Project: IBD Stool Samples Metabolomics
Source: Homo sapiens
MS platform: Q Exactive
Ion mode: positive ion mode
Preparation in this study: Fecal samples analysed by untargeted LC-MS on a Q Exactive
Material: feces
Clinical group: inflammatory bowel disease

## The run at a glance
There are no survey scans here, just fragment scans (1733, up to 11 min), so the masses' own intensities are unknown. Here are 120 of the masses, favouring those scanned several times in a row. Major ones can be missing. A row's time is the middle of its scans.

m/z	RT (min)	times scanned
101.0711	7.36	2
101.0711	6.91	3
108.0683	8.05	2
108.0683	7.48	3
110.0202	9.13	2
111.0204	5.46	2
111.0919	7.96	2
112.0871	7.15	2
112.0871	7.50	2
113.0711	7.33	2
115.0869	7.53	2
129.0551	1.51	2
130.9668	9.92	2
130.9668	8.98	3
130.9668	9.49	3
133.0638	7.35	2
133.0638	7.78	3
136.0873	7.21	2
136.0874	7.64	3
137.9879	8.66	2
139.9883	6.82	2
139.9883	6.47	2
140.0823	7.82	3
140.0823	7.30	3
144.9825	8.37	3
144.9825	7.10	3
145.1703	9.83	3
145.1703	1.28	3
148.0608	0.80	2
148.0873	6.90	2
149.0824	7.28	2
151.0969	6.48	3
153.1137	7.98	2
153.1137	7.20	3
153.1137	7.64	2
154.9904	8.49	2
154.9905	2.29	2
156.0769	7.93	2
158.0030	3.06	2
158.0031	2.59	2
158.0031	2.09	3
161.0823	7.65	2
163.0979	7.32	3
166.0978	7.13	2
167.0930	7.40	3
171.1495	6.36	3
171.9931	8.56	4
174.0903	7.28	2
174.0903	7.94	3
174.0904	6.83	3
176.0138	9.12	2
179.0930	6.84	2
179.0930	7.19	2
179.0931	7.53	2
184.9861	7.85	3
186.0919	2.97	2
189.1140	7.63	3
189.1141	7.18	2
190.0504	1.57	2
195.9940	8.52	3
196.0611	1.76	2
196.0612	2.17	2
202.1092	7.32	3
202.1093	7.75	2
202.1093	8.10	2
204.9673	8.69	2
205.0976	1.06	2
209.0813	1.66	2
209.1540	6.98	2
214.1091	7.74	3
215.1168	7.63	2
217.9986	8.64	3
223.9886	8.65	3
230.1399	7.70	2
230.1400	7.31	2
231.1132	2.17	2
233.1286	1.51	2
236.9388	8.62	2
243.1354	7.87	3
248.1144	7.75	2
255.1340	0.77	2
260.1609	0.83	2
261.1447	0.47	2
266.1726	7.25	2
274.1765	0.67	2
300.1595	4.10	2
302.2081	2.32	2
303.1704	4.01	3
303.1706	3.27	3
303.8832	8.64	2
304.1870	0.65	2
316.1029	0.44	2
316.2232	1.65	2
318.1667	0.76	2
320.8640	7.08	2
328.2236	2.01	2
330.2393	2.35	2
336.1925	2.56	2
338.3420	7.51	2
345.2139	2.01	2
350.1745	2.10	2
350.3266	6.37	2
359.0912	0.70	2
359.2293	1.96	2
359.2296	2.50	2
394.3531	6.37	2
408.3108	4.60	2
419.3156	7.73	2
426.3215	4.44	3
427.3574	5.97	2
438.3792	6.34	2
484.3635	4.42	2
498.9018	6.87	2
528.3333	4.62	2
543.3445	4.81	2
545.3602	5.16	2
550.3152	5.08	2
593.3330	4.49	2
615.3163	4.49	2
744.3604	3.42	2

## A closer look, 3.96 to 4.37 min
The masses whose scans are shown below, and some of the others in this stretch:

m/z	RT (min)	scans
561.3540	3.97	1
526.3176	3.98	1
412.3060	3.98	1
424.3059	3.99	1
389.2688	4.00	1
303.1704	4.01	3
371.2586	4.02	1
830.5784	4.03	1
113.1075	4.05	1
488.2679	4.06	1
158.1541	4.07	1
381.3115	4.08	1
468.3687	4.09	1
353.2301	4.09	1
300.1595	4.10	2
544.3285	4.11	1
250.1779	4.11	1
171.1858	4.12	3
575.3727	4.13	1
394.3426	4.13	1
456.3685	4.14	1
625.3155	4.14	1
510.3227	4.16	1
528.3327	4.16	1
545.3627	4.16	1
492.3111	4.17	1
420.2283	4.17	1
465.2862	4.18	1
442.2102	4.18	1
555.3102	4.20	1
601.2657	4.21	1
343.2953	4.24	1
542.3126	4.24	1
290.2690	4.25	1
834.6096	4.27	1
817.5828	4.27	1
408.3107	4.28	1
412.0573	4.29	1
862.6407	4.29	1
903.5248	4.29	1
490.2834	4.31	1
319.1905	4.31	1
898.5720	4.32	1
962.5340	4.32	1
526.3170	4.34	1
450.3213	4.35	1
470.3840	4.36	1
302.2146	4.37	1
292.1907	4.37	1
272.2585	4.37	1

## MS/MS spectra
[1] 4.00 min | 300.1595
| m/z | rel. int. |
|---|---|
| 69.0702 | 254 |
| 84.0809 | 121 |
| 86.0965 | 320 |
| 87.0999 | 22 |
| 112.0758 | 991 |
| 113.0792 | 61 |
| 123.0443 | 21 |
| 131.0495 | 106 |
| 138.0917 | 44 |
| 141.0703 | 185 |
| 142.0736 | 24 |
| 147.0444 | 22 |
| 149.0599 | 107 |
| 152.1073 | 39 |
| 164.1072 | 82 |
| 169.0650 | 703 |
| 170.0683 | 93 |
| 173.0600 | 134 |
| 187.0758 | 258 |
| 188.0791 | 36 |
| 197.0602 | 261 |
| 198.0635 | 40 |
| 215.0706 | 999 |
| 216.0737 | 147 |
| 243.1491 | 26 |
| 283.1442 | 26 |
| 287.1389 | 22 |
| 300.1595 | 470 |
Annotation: [M+H]+ of C18H21NO3; best candidate, uncertain: O=C(C=CC=CC=Cc1ccc(O)c(O)c1)N1CCCCC1.
Structure candidates for C18H21NO3 [M+H]+, most likely first: O=C(C=CC=CC=Cc1ccc(O)c(O)c1)N1CCCCC1 (0.56); none of these (0.44)
Peak assignments: 69.0702 C5H9+; 84.0809 C5H10N+; 86.0965 C5H12N+; 112.0758 C6H10NO+; 131.0495 C9H7O+; 138.0917 C8H12NO+; 141.0703 C11H9+; 149.0599 C9H9O2+; 164.1072 C10H14NO+; 169.0650 C12H9O+; 173.0600 C11H9O2+; 187.0758 C12H11O2+; 197.0602 C13H9O2+; 215.0706 C13H11O3+ (loss of C5H11N); 300.1595 C18H22NO3+ (precursor)

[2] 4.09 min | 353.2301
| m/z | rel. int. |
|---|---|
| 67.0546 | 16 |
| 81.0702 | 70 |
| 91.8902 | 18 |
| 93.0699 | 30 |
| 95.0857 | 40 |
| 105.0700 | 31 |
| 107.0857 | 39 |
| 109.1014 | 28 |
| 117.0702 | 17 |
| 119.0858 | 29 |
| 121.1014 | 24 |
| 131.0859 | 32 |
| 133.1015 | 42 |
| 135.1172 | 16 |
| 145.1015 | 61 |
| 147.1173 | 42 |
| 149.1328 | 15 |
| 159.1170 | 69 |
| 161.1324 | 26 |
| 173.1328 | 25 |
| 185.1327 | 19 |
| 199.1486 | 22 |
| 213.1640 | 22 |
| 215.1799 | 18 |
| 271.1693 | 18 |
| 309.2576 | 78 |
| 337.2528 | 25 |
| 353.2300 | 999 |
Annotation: Tentative composition C18H34NaO5+. A better scan would help confirm this.
Peak assignments: 67.0546 C5H7+; 81.0702 C6H9+; 93.0699 C7H9+; 95.0857 C7H11+; 105.0700 C8H9+; 107.0857 C8H11+; 109.1014 C8H13+; 117.0702 C9H9+; 119.0858 C9H11+; 121.1014 C9H13+; 131.0859 C10H11+; 133.1015 C10H13+; 135.1172 C10H15+; 145.1015 C11H13+; 147.1173 C11H15+; 149.1328 C11H17+; 159.1170 C12H15+; 161.1324 C12H17+; 173.1328 C13H17+; 185.1327 C14H17+; 199.1486 C15H19+; 213.1640 C16H21+; 215.1799 C16H23+; 353.2300 C18H34NaO5+ (precursor)

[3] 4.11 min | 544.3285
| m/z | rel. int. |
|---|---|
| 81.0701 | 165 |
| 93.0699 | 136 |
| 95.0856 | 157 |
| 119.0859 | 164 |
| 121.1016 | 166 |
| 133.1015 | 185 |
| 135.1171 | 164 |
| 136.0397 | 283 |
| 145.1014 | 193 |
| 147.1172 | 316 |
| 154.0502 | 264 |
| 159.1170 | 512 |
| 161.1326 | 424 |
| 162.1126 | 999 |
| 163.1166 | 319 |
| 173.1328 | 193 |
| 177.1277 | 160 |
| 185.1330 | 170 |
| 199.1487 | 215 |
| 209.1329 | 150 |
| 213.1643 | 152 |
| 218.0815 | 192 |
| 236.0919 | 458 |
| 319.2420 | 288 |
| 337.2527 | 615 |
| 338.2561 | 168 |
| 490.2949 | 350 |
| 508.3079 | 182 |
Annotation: Ion C31H46NO7+, likely [M+H]+ of C31H45NO7; structure open. Class: Steroids and steroid derivatives.
Structure candidates for C31H45NO7 [M+H]+, most likely first: CC(CCC(=O)Nc1ccc(O)c(C(=O)O)c1)C1CCC2C3C(O)CC4CC(O)CCC4(C)C3CC(O)C12C (in silico) (0.17); none of these (0.83)
Peak assignments: 81.0701 C6H9+; 93.0699 C7H9+; 95.0856 C7H11+; 119.0859 C9H11+; 121.1016 C9H13+; 133.1015 C10H13+; 135.1171 C10H15+; 136.0397 C7H6NO2+; 145.1014 C11H13+; 147.1172 C11H15+; 154.0502 C7H8NO3+; 159.1170 C12H15+; 161.1326 C12H17+; 162.1126 C7H16NO3+; 173.1328 C13H17+; 177.1277 C12H17O+; 185.1330 C14H17+; 199.1487 C15H19+; 209.1329 C16H17+; 213.1643 C16H21+; 218.0815 C12H12NO3+; 236.0919 C12H14NO4+; 319.2420 C24H31+; 337.2527 C24H33O+; 490.2949 C31H40NO4+ (loss of 3 H2O); 508.3079 C31H42NO5+ (loss of 2 H2O)

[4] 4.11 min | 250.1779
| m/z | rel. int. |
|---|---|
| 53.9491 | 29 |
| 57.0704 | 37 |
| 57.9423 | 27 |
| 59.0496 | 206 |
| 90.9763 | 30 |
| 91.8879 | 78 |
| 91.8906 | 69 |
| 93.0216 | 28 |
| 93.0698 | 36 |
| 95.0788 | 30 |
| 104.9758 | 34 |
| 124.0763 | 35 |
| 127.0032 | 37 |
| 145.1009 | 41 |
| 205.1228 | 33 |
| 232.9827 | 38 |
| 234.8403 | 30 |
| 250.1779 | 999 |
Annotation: Composition C13H25NNaO2+; not identified further. This ion alone may not settle the call.

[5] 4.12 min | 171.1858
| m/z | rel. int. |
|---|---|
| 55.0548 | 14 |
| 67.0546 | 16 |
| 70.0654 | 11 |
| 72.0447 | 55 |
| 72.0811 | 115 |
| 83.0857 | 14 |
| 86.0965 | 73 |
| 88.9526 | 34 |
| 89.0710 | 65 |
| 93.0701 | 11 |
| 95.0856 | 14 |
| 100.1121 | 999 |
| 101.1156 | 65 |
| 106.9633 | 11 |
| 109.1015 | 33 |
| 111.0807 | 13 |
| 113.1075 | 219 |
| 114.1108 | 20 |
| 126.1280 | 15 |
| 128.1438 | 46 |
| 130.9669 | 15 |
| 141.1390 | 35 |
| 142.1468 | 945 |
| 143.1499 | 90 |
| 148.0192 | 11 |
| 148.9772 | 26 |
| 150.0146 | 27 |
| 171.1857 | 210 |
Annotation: Ion C10H23N2+, likely [M+H]+ of C10H22N2; structure open.
Structure candidates for C10H22N2 [M+H]+, most likely first: N,N,N',N'-tetraethylethene-1,2-diamine, CCN(C=CN(CC)CC)CC (0.17); none of these (0.83)
Peak assignments: 72.0811 C4H10N+ (loss of C6H13N); 86.0965 C5H12N+ (loss of C5H11N); 100.1121 C6H14N+ (loss of C4H9N); 113.1075 C6H13N2+ (loss of C4H10); 128.1438 C8H18N+ (loss of C2H5N); 171.1857 C10H23N2+ (precursor)

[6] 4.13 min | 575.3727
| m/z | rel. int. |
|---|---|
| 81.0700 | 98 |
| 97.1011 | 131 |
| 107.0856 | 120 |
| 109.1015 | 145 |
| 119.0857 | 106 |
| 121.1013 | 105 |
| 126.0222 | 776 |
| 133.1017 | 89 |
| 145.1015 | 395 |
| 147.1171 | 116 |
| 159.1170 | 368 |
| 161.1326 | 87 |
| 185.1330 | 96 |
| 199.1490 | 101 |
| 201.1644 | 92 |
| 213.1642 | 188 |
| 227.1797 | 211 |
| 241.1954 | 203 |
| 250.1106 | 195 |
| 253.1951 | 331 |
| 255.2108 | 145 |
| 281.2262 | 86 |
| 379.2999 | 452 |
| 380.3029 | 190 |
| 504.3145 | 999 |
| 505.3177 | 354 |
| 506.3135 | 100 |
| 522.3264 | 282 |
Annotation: Tentatively CC(CCCC(C)C1CCC2C3C(O)CC4CC(O)CCC4(C)C3CC(O)C12C)C(=O)NCCS(=O)(=O)O or a related isomer (C29H51NO7S, [M+NH4]+). Class: Steroids and steroid derivatives.
Structure candidates for C29H51NO7S [M+NH4]+, most likely first: CC(CCCC(C)C1CCC2C3C(O)CC4CC(O)CCC4(C)C3CC(O)C12C)C(=O)NCCS(=O)(=O)O (0.27); CC(CCCC(C)C1CCC2C3C(O)CC4CC(O)CC(O)C4(C)C3CCC12C)C(=O)NCCS(=O)(=O)O (0.03); none of these (0.70)
Peak assignments: 81.0700 C6H9+; 97.1011 C7H13+; 107.0856 C8H11+; 109.1015 C8H13+; 119.0857 C9H11+; 121.1013 C9H13+; 126.0222 C2H8NO3S+; 133.1017 C10H13+; 145.1015 C11H13+; 147.1171 C11H15+; 159.1170 C12H15+; 161.1326 C12H17+; 185.1330 C14H17+; 199.1490 C15H19+; 201.1644 C15H21+; 213.1642 C16H21+; 227.1797 C17H23+; 241.1954 C18H25+; 253.1951 C19H25+; 255.2108 C19H27+; 281.2262 C21H29+; 504.3145 C29H46NO4S+; 522.3264 C29H48NO5S+ (loss of 2 H2O + NH3)

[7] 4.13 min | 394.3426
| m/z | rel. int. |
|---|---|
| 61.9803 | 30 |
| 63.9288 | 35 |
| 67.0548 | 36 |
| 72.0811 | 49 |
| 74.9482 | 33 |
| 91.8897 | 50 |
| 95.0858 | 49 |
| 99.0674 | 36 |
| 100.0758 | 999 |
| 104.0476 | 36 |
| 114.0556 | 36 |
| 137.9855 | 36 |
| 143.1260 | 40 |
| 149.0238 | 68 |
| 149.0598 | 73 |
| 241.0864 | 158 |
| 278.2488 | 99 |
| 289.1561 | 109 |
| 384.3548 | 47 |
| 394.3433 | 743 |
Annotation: Ion C23H44N3O2+, likely [M+H]+ of C23H43N3O2; structure open. A better scan would help confirm this.
Structure candidates for C23H43N3O2 [M+H]+, most likely first: CCCCCC=CCC=CCCCC(=O)NCCCCNCCCNC(C)=O (in silico) (0.11); none of these (0.89)
Peak assignments: 72.0811 C4H10N+; 95.0858 C7H11+; 100.0758 C5H10NO+; 149.0598 C9H9O2+; 278.2488 C18H32NO+; 394.3433 C23H44N3O2+ (precursor)

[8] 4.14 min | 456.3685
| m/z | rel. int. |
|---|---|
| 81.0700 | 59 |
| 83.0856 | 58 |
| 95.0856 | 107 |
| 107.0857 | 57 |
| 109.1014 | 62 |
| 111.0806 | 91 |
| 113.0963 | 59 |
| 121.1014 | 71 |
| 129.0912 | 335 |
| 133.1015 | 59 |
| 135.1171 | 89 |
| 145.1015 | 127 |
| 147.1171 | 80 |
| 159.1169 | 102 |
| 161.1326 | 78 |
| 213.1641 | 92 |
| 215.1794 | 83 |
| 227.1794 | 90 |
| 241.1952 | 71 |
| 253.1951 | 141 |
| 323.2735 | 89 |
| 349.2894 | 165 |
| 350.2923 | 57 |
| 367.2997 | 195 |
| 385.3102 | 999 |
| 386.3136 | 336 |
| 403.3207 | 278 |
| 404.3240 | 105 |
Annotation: Tentatively CC(O)C(O)CCC(C)C1CCC2C3C(O)CC4CC(O)CCC4(C)C3CC(O)C12C or a related isomer (C26H46O5, [M+NH4]+). Class: Steroids and steroid derivatives.
Structure candidates for C26H46O5 [M+NH4]+, most likely first: CC(O)C(O)CCC(C)C1CCC2C3C(O)CC4CC(O)CCC4(C)C3CC(O)C12C (0.22); CC(CCC(O)CCO)C1CCC2C3C(O)CC4CC(O)CCC4(C)C3CC(O)C12C (0.13); none of these (0.65)
Peak assignments: 81.0700 C6H9+; 83.0856 C6H11+; 95.0856 C7H11+; 107.0857 C8H11+; 109.1014 C8H13+; 111.0806 C7H11O+; 113.0963 C7H13O+; 121.1014 C9H13+; 129.0912 C7H13O2+; 133.1015 C10H13+; 135.1171 C10H15+; 145.1015 C11H13+; 147.1171 C11H15+; 159.1169 C12H15+; 161.1326 C12H17+; 213.1641 C16H21+; 215.1794 C16H23+; 227.1794 C17H23+; 241.1952 C18H25+; 323.2735 C24H35+; 367.2997 C26H39O+; 385.3102 C26H41O2+; 403.3207 C26H43O3+ (loss of 2 H2O + NH3)

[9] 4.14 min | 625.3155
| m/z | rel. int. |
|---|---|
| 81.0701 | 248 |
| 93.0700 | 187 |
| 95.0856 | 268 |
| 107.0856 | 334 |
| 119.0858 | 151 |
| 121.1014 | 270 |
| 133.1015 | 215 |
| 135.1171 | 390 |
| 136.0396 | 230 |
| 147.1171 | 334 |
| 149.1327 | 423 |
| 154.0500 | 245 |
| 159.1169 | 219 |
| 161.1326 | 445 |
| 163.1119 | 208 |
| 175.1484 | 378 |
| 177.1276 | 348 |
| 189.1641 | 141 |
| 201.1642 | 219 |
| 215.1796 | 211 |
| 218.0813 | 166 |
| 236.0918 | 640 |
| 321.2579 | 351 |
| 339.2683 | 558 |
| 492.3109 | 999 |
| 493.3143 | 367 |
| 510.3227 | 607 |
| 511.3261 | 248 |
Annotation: Ion C31H49N2O9S+, likely [M+NH4]+ of C31H45NO9S; structure open. Class: Steroids and steroid derivatives.
Structure candidates for C31H45NO9S [M+NH4]+, most likely first: CC(CCC(=O)Nc1ccc(O)c(C(=O)O)c1)C1CCC2C3C(O)CC4CC(OS(=O)(=O)O)CCC4(C)C3CCC12C (in silico) (0.12); CC(CCC(=O)Nc1ccc(O)c(C(=O)O)c1)C1CCC2C3C(OS(=O)(=O)O)CC4CC(O)CCC4(C)C3CCC12C (in silico) (0.03); none of these (0.85)
Peak assignments: 81.0701 C6H9+; 93.0700 C7H9+; 95.0856 C7H11+; 107.0856 C8H11+; 119.0858 C9H11+; 121.1014 C9H13+; 133.1015 C10H13+; 135.1171 C10H15+; 136.0396 C7H6NO2+; 147.1171 C11H15+; 149.1327 C11H17+; 154.0500 C7H8NO3+; 159.1169 C12H15+; 161.1326 C12H17+; 163.1119 C11H15O+; 175.1484 C13H19+; 177.1276 C12H17O+; 189.1641 C14H21+; 201.1642 C15H21+; 215.1796 C16H23+; 218.0813 C12H12NO3+; 236.0918 C12H14NO4+; 339.2683 C24H35O+

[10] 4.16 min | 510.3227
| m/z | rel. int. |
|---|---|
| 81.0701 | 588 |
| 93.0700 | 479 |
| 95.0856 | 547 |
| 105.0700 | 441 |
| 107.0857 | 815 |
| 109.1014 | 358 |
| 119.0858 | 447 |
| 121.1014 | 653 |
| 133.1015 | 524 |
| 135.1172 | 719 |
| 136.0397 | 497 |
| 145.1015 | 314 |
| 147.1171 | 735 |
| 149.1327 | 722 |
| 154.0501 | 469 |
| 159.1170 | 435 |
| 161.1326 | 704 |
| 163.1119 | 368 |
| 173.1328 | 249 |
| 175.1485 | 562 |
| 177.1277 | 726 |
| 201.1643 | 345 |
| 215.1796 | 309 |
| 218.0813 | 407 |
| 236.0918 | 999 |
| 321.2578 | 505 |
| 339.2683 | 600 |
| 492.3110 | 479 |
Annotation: Tentative composition C31H44NO5+.
Peak assignments: 81.0701 C6H9+; 93.0700 C7H9+; 95.0856 C7H11+; 105.0700 C8H9+; 107.0857 C8H11+; 109.1014 C8H13+; 119.0858 C9H11+; 121.1014 C9H13+; 133.1015 C10H13+; 135.1172 C10H15+; 136.0397 C7H6NO2+; 145.1015 C11H13+; 147.1171 C11H15+; 149.1327 C11H17+; 154.0501 C7H8NO3+; 159.1170 C12H15+; 161.1326 C12H17+; 163.1119 C11H15O+; 173.1328 C13H17+; 175.1485 C13H19+; 177.1277 C12H17O+; 201.1643 C15H21+; 215.1796 C16H23+; 218.0813 C12H12NO3+; 236.0918 C12H14NO4+; 321.2578 C24H33+; 339.2683 C24H35O+; 492.3110 C31H42NO4+ (loss of H2O)

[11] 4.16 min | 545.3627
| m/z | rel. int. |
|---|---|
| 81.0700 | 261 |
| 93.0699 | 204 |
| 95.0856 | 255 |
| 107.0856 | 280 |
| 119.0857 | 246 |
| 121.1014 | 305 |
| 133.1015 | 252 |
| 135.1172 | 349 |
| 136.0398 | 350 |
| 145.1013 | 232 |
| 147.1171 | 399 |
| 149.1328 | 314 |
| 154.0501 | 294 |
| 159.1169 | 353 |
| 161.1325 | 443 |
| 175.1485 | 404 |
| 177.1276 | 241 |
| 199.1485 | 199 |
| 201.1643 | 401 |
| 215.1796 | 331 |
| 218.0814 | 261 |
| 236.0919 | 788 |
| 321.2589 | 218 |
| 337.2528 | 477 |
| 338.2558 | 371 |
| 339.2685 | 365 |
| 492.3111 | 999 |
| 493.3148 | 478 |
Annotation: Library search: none. No formula scored well. By mass alone: 161.1325 C12H17+, 159.1169 C12H15+, 154.0501 C7H8NO3+, 149.1328 C11H17+, 147.1171 C11H15+, 145.1013 C11H13+, 135.1172 C10H15+, 133.1015 C10H13+, 121.1014 C9H13+, 119.0857 C9H11+, 107.0856 C8H11+, 95.0856 C7H11+, 93.0699 C7H9+, 81.0700 C6H9+.

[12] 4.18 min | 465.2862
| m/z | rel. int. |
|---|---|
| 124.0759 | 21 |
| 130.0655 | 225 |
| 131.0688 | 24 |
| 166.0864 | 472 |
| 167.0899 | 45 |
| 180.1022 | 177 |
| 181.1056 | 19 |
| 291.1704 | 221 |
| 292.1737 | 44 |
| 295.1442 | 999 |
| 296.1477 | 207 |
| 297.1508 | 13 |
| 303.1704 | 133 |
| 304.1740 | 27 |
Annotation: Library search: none. Candidate ion formulas, none certain: C27H37N4O3+, score 0.48. By mass alone: 130.0655 C9H8N+. Possible markers: 130.0655 (indole methylene).

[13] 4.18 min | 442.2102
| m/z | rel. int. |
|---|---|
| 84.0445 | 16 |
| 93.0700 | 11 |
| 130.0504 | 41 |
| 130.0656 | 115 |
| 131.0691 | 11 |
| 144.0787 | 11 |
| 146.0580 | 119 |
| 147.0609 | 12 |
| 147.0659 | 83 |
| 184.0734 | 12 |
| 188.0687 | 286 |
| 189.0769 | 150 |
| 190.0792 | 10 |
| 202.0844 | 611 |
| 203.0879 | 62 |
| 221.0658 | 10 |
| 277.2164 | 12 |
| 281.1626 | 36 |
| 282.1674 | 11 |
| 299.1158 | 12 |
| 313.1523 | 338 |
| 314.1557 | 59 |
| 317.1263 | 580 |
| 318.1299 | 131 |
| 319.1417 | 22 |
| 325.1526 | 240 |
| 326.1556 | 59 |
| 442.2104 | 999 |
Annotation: Ion C25H29N3NaO3+, likely [M+Na]+ of C25H29N3O3; structure open.
Peak assignments: 130.0504 C5H8NO3+; 130.0656 C9H8N+; 146.0580 C7H9NNaO+; 188.0687 C9H11NNaO2+; 189.0769 C9H12NNaO2+•; 202.0844 C10H13NNaO2+; 281.1626 C16H22N2NaO+; 313.1523 C16H22N2NaO3+; 317.1263 C18H18N2NaO2+; 325.1526 C17H22N2NaO3+; 442.2104 C25H29N3NaO3+ (precursor)

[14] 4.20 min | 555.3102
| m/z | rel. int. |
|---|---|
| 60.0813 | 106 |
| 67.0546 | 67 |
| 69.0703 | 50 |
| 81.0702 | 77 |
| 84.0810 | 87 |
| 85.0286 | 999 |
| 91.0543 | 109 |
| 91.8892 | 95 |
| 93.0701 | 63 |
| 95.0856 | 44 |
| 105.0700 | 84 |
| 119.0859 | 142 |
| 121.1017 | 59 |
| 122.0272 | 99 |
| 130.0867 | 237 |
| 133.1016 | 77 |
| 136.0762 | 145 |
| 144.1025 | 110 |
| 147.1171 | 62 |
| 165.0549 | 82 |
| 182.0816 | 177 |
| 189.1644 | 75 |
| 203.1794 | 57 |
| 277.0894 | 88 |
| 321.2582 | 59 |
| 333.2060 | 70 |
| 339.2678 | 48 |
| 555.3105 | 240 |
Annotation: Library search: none. Candidate ion formulas, none certain: C28H47N2O7S+, score 0.60. Under C28H47N2O7S+: fragment formulas: 333.2060 C20H29O4+, 277.0894 C15H17O3S+, 203.1794 C15H23+, 189.1644 C14H21+, 182.0816 C9H12NO3+, 165.0549 C9H9O3+, 147.1171 C11H15+, 144.1025 C7H14NO2+, 136.0762 C8H10NO+, 133.1016 C10H13+, 130.0867 C6H12NO2+, 122.0272 C3H8NO2S+, 121.1017 C9H13+, 119.0859 C9H11+, 105.0700 C8H9+, 95.0856 C7H11+, 93.0701 C7H9+, 91.0543 C7H7+, 85.0286 C4H5O2+, 84.0810 C5H10N+, 81.0702 C6H9+, 69.0703 C5H9+, 67.0546 C5H7+, 60.0813 C3H10N+.

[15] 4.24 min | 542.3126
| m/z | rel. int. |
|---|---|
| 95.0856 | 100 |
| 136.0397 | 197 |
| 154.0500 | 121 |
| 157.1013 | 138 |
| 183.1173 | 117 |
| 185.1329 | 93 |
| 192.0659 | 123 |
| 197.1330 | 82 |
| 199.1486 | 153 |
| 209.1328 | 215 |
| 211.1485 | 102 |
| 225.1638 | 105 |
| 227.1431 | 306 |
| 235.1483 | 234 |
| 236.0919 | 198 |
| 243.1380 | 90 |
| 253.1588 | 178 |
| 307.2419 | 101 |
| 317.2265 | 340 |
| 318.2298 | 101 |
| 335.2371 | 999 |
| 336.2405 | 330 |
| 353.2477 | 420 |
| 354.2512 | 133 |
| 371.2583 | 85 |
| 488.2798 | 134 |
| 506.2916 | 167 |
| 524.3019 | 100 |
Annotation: Tentative composition C31H44NO7+. This ion alone may not settle the call.
Peak assignments: 95.0856 C7H11+; 136.0397 C7H6NO2+; 154.0500 C7H8NO3+; 157.1013 C12H13+; 183.1173 C14H15+; 185.1329 C14H17+; 192.0659 C10H10NO3+; 197.1330 C15H17+; 199.1486 C15H19+; 209.1328 C16H17+; 211.1485 C16H19+; 225.1638 C17H21+; 227.1431 C16H19O+; 235.1483 C18H19+; 236.0919 C12H14NO4+; 243.1380 C16H19O2+; 253.1588 C18H21O+; 307.2419 C23H31+; 317.2265 C24H29+; 335.2371 C24H31O+; 353.2477 C24H33O2+; 371.2583 C24H35O3+; 488.2798 C31H38NO4+ (loss of 3 H2O); 506.2916 C31H40NO5+ (loss of 2 H2O); 524.3019 C31H42NO6+ (loss of H2O)

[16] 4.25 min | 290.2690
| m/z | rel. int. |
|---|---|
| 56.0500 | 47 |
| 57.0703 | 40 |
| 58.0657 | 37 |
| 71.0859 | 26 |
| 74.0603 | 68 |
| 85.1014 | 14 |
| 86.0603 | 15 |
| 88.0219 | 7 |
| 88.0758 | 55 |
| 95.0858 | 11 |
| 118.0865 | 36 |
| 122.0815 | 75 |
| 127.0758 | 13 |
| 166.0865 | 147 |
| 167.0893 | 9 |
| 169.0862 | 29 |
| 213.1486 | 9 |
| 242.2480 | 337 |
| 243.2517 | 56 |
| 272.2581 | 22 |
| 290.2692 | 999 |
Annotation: Ion C16H36NO3+, likely [M+H]+ of C16H35NO3; structure open.
Structure candidates for C16H35NO3 [M+H]+, most likely first: N,N-bis(2-hydroxyethyl)dodecan-1-amine oxide, CCCCCCCCCCCC[N+]([O-])(CCO)CCO (0.49); none of these (0.51)
Peak assignments: 56.0500 C3H6N+; 57.0703 C4H9+; 58.0657 C3H8N+; 71.0859 C5H11+; 74.0603 C3H8NO+; 85.1014 C6H13+; 86.0603 C4H8NO+; 88.0758 C4H10NO+; 118.0865 C5H12NO2+; 122.0815 C4H12NO3+; 242.2480 C15H32NO+ (loss of CH4O2); 272.2581 C16H34NO2+ (loss of H2O); 290.2692 C16H36NO3+ (precursor)

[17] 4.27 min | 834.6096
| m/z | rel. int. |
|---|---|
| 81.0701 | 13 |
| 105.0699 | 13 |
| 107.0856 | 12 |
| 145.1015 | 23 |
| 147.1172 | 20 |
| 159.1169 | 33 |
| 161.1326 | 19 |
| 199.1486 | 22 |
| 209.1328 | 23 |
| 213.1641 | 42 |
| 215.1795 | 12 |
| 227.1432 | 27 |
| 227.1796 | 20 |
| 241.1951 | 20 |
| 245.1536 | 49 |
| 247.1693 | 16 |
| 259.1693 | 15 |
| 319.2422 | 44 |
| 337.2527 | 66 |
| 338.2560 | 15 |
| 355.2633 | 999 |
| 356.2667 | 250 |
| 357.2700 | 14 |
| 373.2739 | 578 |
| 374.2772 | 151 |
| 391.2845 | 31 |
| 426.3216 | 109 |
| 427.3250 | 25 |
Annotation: Composition C48H84NO10+; not identified further.
Peak assignments: 213.1641 C16H21+; 245.1536 C16H21O2+; 319.2422 C24H31+; 337.2527 C24H33O+; 355.2633 C24H35O2+; 373.2739 C24H37O3+; 426.3216 C24H44NO5+

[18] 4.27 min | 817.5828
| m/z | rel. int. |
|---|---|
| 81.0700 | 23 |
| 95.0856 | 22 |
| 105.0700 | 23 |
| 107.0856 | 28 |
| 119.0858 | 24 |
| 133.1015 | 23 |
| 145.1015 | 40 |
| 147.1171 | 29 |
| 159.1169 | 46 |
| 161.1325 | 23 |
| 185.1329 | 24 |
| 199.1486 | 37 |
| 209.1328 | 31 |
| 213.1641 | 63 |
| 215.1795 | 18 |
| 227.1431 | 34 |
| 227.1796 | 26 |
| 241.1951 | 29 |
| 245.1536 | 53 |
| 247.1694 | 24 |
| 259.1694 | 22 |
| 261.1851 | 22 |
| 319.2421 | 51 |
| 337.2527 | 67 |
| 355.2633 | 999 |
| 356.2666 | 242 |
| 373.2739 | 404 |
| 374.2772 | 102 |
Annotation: Composition C48H81O10+; not identified further. Class: Steroids and steroid derivatives.
Peak assignments: 159.1169 C12H15+; 213.1641 C16H21+; 245.1536 C16H21O2+; 319.2421 C24H31+; 337.2527 C24H33O+; 355.2633 C24H35O2+; 373.2739 C24H37O3+

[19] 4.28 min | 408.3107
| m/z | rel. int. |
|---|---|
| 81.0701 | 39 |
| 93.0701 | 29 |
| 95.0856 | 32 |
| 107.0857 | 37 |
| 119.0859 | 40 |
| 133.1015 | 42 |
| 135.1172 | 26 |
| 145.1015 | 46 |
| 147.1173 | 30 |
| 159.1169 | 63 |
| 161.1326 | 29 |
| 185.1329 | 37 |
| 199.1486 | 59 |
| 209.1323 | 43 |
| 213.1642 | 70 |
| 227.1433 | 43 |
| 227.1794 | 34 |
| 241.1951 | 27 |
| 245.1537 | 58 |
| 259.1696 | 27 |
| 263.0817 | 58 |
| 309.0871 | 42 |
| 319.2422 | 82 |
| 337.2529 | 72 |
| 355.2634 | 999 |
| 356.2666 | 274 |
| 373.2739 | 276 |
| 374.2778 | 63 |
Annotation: Tentatively 7alpha-hydroxy-3-oxo-5beta-cholan-24-oate, CC(CCC(=O)O)C1CCC2C3C(O)CC4CC(=O)CCC4(C)C3CCC12C or a related isomer (C24H38O4, [M+NH4]+). Class: Steroids and steroid derivatives.
Peak assignments: 119.0859 C9H11+; 133.1015 C10H13+; 145.1015 C11H13+; 159.1169 C12H15+; 199.1486 C15H19+; 209.1323 C16H17+; 213.1642 C16H21+; 319.2422 C24H31+; 337.2529 C24H33O+; 355.2634 C24H35O2+ (loss of 2 H2O + NH3); 373.2739 C24H37O3+ (loss of H2O + NH3)

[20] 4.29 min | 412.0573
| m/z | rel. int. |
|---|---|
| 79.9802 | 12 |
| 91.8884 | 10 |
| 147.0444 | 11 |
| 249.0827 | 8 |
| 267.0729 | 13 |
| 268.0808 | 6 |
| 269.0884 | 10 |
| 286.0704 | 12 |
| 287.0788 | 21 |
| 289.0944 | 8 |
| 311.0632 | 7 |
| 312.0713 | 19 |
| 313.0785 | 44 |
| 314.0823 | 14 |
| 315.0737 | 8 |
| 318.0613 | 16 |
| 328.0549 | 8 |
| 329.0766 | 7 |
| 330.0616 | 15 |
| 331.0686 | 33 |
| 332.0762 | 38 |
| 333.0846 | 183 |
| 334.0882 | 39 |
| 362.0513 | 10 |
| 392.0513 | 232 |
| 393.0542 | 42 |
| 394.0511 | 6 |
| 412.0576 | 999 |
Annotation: Likely Carboxylic acid celecoxib, NS(=O)(=O)c1ccc(-n2nc(C(F)(F)F)cc2-c2ccc(C(=O)O)cc2)cc1 (C17H12F3N3O4S, [M+H]+). Class: Azoles.
Structure candidates for C17H12F3N3O4S [M+H]+, most likely first: Carboxylic acid celecoxib, NS(=O)(=O)c1ccc(-n2nc(C(F)(F)F)cc2-c2ccc(C(=O)O)cc2)cc1 (0.82); none of these (0.18)
Peak assignments: 147.0444 C9H7O2+; 267.0729 C16H9F2N2+; 269.0884 C16H11F2N2+; 286.0704 C16H13FNOS+; 287.0788 C16H10F3N2+; 313.0785 C17H11F2N2O2+ (loss of H2FNO2S); 331.0686 C17H10F3N2O2+ (loss of H3NO2S); 333.0846 C17H12F3N2O2+ (loss of HNO2S); 392.0513 C17H12F2N3O4S+ (loss of HF); 412.0576 C17H13F3N3O4S+ (precursor)

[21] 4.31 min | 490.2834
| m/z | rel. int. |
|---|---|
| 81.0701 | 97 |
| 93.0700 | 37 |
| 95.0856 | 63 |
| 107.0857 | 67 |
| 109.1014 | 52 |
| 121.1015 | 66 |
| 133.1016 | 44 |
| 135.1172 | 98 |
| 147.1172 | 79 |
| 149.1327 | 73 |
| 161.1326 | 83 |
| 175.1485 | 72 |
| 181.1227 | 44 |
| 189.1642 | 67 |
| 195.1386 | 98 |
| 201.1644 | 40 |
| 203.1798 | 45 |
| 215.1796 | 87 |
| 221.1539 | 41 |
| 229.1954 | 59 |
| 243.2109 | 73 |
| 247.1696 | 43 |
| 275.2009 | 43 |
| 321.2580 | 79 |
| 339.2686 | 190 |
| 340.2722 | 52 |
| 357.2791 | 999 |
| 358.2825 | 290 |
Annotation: Composition C24H44NO7S+; not identified further.

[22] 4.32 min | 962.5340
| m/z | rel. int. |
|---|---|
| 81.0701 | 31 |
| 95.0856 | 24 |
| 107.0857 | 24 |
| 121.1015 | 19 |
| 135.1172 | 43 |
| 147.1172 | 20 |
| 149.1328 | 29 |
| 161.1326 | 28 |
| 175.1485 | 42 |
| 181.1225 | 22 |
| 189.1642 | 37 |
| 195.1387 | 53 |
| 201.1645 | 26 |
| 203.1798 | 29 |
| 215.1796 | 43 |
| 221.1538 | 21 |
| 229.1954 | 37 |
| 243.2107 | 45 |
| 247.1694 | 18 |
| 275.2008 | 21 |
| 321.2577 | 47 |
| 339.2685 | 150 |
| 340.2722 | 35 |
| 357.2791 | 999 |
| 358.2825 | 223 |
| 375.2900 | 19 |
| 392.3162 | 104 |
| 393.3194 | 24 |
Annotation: Likely CC(CCC(=O)O)C1CCC2C3CCC4CC(OS(=O)(=O)O)CCC4(C)C3CC(O)C12C or a close isomer (C24H40O7S, [2M+NH4]+). This ion alone may not settle the call.
Peak assignments: 135.1172 C10H15+; 175.1485 C13H19+; 195.1387 C12H19O2+; 215.1796 C16H23+; 243.2107 C18H27+; 321.2577 C24H33+; 339.2685 C24H35O+; 357.2791 C24H37O2+; 392.3162 C24H42NO3+

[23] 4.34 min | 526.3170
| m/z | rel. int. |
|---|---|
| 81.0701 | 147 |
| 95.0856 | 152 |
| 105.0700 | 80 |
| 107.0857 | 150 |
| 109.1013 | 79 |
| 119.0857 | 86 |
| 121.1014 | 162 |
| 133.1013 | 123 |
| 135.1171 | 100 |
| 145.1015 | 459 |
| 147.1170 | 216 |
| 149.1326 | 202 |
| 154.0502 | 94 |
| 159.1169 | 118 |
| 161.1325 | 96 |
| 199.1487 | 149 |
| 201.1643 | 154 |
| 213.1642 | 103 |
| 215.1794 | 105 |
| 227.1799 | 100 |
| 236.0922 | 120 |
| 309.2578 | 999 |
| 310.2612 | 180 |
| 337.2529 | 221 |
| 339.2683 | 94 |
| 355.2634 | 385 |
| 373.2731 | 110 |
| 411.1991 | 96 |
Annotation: Ion C31H44NO6+, likely [M+H-H2O]+ of C31H45NO7; structure open. A better scan would help confirm this.
Structure candidates for C31H45NO7 [M+H-H2O]+, most likely first: CC(CCC(=O)Nc1ccc(O)c(C(=O)O)c1)C1CCC2C3C(O)CC4CC(O)CCC4(C)C3CC(O)C12C (in silico) (0.14); none of these (0.86)
Peak assignments: 81.0701 C6H9+; 95.0856 C7H11+; 105.0700 C8H9+; 107.0857 C8H11+; 109.1013 C8H13+; 119.0857 C9H11+; 121.1014 C9H13+; 133.1013 C10H13+; 135.1171 C10H15+; 145.1015 C11H13+; 147.1170 C11H15+; 149.1326 C11H17+; 154.0502 C7H8NO3+; 159.1169 C12H15+; 161.1325 C12H17+; 199.1487 C15H19+; 201.1643 C15H21+; 213.1642 C16H21+; 215.1794 C16H23+; 227.1799 C17H23+; 236.0922 C12H14NO4+; 309.2578 C23H33+; 337.2529 C24H33O+; 339.2683 C24H35O+; 355.2634 C24H35O2+

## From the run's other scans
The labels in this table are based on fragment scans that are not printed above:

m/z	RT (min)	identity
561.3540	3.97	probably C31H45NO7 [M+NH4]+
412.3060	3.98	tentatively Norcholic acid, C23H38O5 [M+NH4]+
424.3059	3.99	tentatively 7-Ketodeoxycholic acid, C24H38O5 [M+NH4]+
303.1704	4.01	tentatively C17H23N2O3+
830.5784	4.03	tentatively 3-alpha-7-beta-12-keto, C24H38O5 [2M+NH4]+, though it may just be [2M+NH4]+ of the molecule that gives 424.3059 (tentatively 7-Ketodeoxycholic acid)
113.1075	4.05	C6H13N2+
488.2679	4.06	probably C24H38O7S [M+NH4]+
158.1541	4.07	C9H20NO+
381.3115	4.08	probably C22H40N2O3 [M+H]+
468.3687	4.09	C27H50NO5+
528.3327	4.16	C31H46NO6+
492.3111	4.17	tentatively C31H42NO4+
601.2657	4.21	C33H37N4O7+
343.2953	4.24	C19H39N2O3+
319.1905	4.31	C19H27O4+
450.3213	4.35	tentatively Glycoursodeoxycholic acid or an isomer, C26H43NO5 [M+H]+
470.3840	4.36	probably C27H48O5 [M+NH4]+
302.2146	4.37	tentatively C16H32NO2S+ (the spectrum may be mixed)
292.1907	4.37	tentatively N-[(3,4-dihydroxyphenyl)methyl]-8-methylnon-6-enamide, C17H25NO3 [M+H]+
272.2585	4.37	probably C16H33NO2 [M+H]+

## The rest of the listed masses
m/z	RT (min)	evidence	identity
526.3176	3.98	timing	probably [M+H-H2O]+ of the molecule that gives 561.3540 (C31H45NO7)
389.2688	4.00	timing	probably [M+H-H2O]+ of the molecule that gives 424.3059 (tentatively 7-Ketodeoxycholic acid)
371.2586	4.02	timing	probably [M+H-2H2O]+ of the molecule that gives 424.3059 (tentatively 7-Ketodeoxycholic acid)
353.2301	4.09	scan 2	tentatively C18H34NaO5+
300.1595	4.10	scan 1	tentatively O=C(C=CC=CC=Cc1ccc(O)c(O)c1)N1CCCCC1, C18H21NO3 [M+H]+
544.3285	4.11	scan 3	probably C31H45NO7 [M+H]+
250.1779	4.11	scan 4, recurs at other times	probably C13H25NNaO2+ (perhaps background, or a peak's tail)
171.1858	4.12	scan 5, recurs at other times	probably C10H22N2 [M+H]+ (perhaps background, or a peak's tail)
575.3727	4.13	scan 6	tentatively CC(CCCC(C)C1CCC2C3C(O)CC4CC(O)CCC4(C)C3CC(O)C12C)C(=O)NCCS(=O)(=O)O or an isomer, C29H51NO7S [M+NH4]+
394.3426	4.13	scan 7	probably C23H43N3O2 [M+H]+
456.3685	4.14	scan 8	tentatively CC(O)C(O)CCC(C)C1CCC2C3C(O)CC4CC(O)CCC4(C)C3CC(O)C12C or an isomer, C26H46O5 [M+NH4]+
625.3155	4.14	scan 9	probably C31H45NO9S [M+NH4]+
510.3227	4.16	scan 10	tentatively C31H44NO5+
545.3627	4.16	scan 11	not assigned
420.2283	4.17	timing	probably [M+H]+ of the molecule that gives 442.2102 (C25H29N3O3)
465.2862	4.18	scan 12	not assigned
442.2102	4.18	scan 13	probably C25H29N3O3 [M+Na]+
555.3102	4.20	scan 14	not assigned
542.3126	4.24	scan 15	tentatively C31H44NO7+
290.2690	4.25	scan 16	probably C16H35NO3 [M+H]+
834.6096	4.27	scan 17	C48H84NO10+
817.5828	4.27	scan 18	C48H81O10+
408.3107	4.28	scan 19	tentatively 7alpha-hydroxy-3-oxo-5beta-cholan-24-oate or an isomer, C24H38O4 [M+NH4]+
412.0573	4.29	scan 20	likely Carboxylic acid celecoxib, C17H12F3N3O4S [M+H]+
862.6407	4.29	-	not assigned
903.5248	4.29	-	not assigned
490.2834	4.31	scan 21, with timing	probably [M+NH4]+ of the molecule that gives 962.5340 (C24H40O7S)
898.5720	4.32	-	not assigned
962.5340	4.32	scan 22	likely CC(CCC(=O)O)C1CCC2C3CCC4CC(OS(=O)(=O)O)CCC4(C)C3CC(O)C12C or an isomer, C24H40O7S [2M+NH4]+
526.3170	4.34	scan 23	probably C31H45NO7 [M+H-H2O]+

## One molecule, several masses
- At 3.97 min, 2 masses probably come from one molecule, C31H45NO7: 561.3540 [M+NH4]+ and 526.3176 [M+H-H2O]+.
- At 3.99 min, 3 masses probably come from one molecule, tentatively 7-Ketodeoxycholic acid (C24H38O5): 424.3059 [M+NH4]+, 389.2688 [M+H-H2O]+ and 371.2586 [M+H-2H2O]+.
- At 4.18 min, 2 masses probably come from one molecule, C25H29N3O3: 442.2102 [M+Na]+ and 420.2283 [M+H]+.
- At 4.32 min, 2 masses probably come from one molecule, likely CC(CCC(=O)O)C1CCC2C3CCC4CC(OS(=O)(=O)O)CCC4(C)C3CC(O)C12C or an isomer (C24H40O7S): 962.5340 [2M+NH4]+ and 490.2834 [M+NH4]+.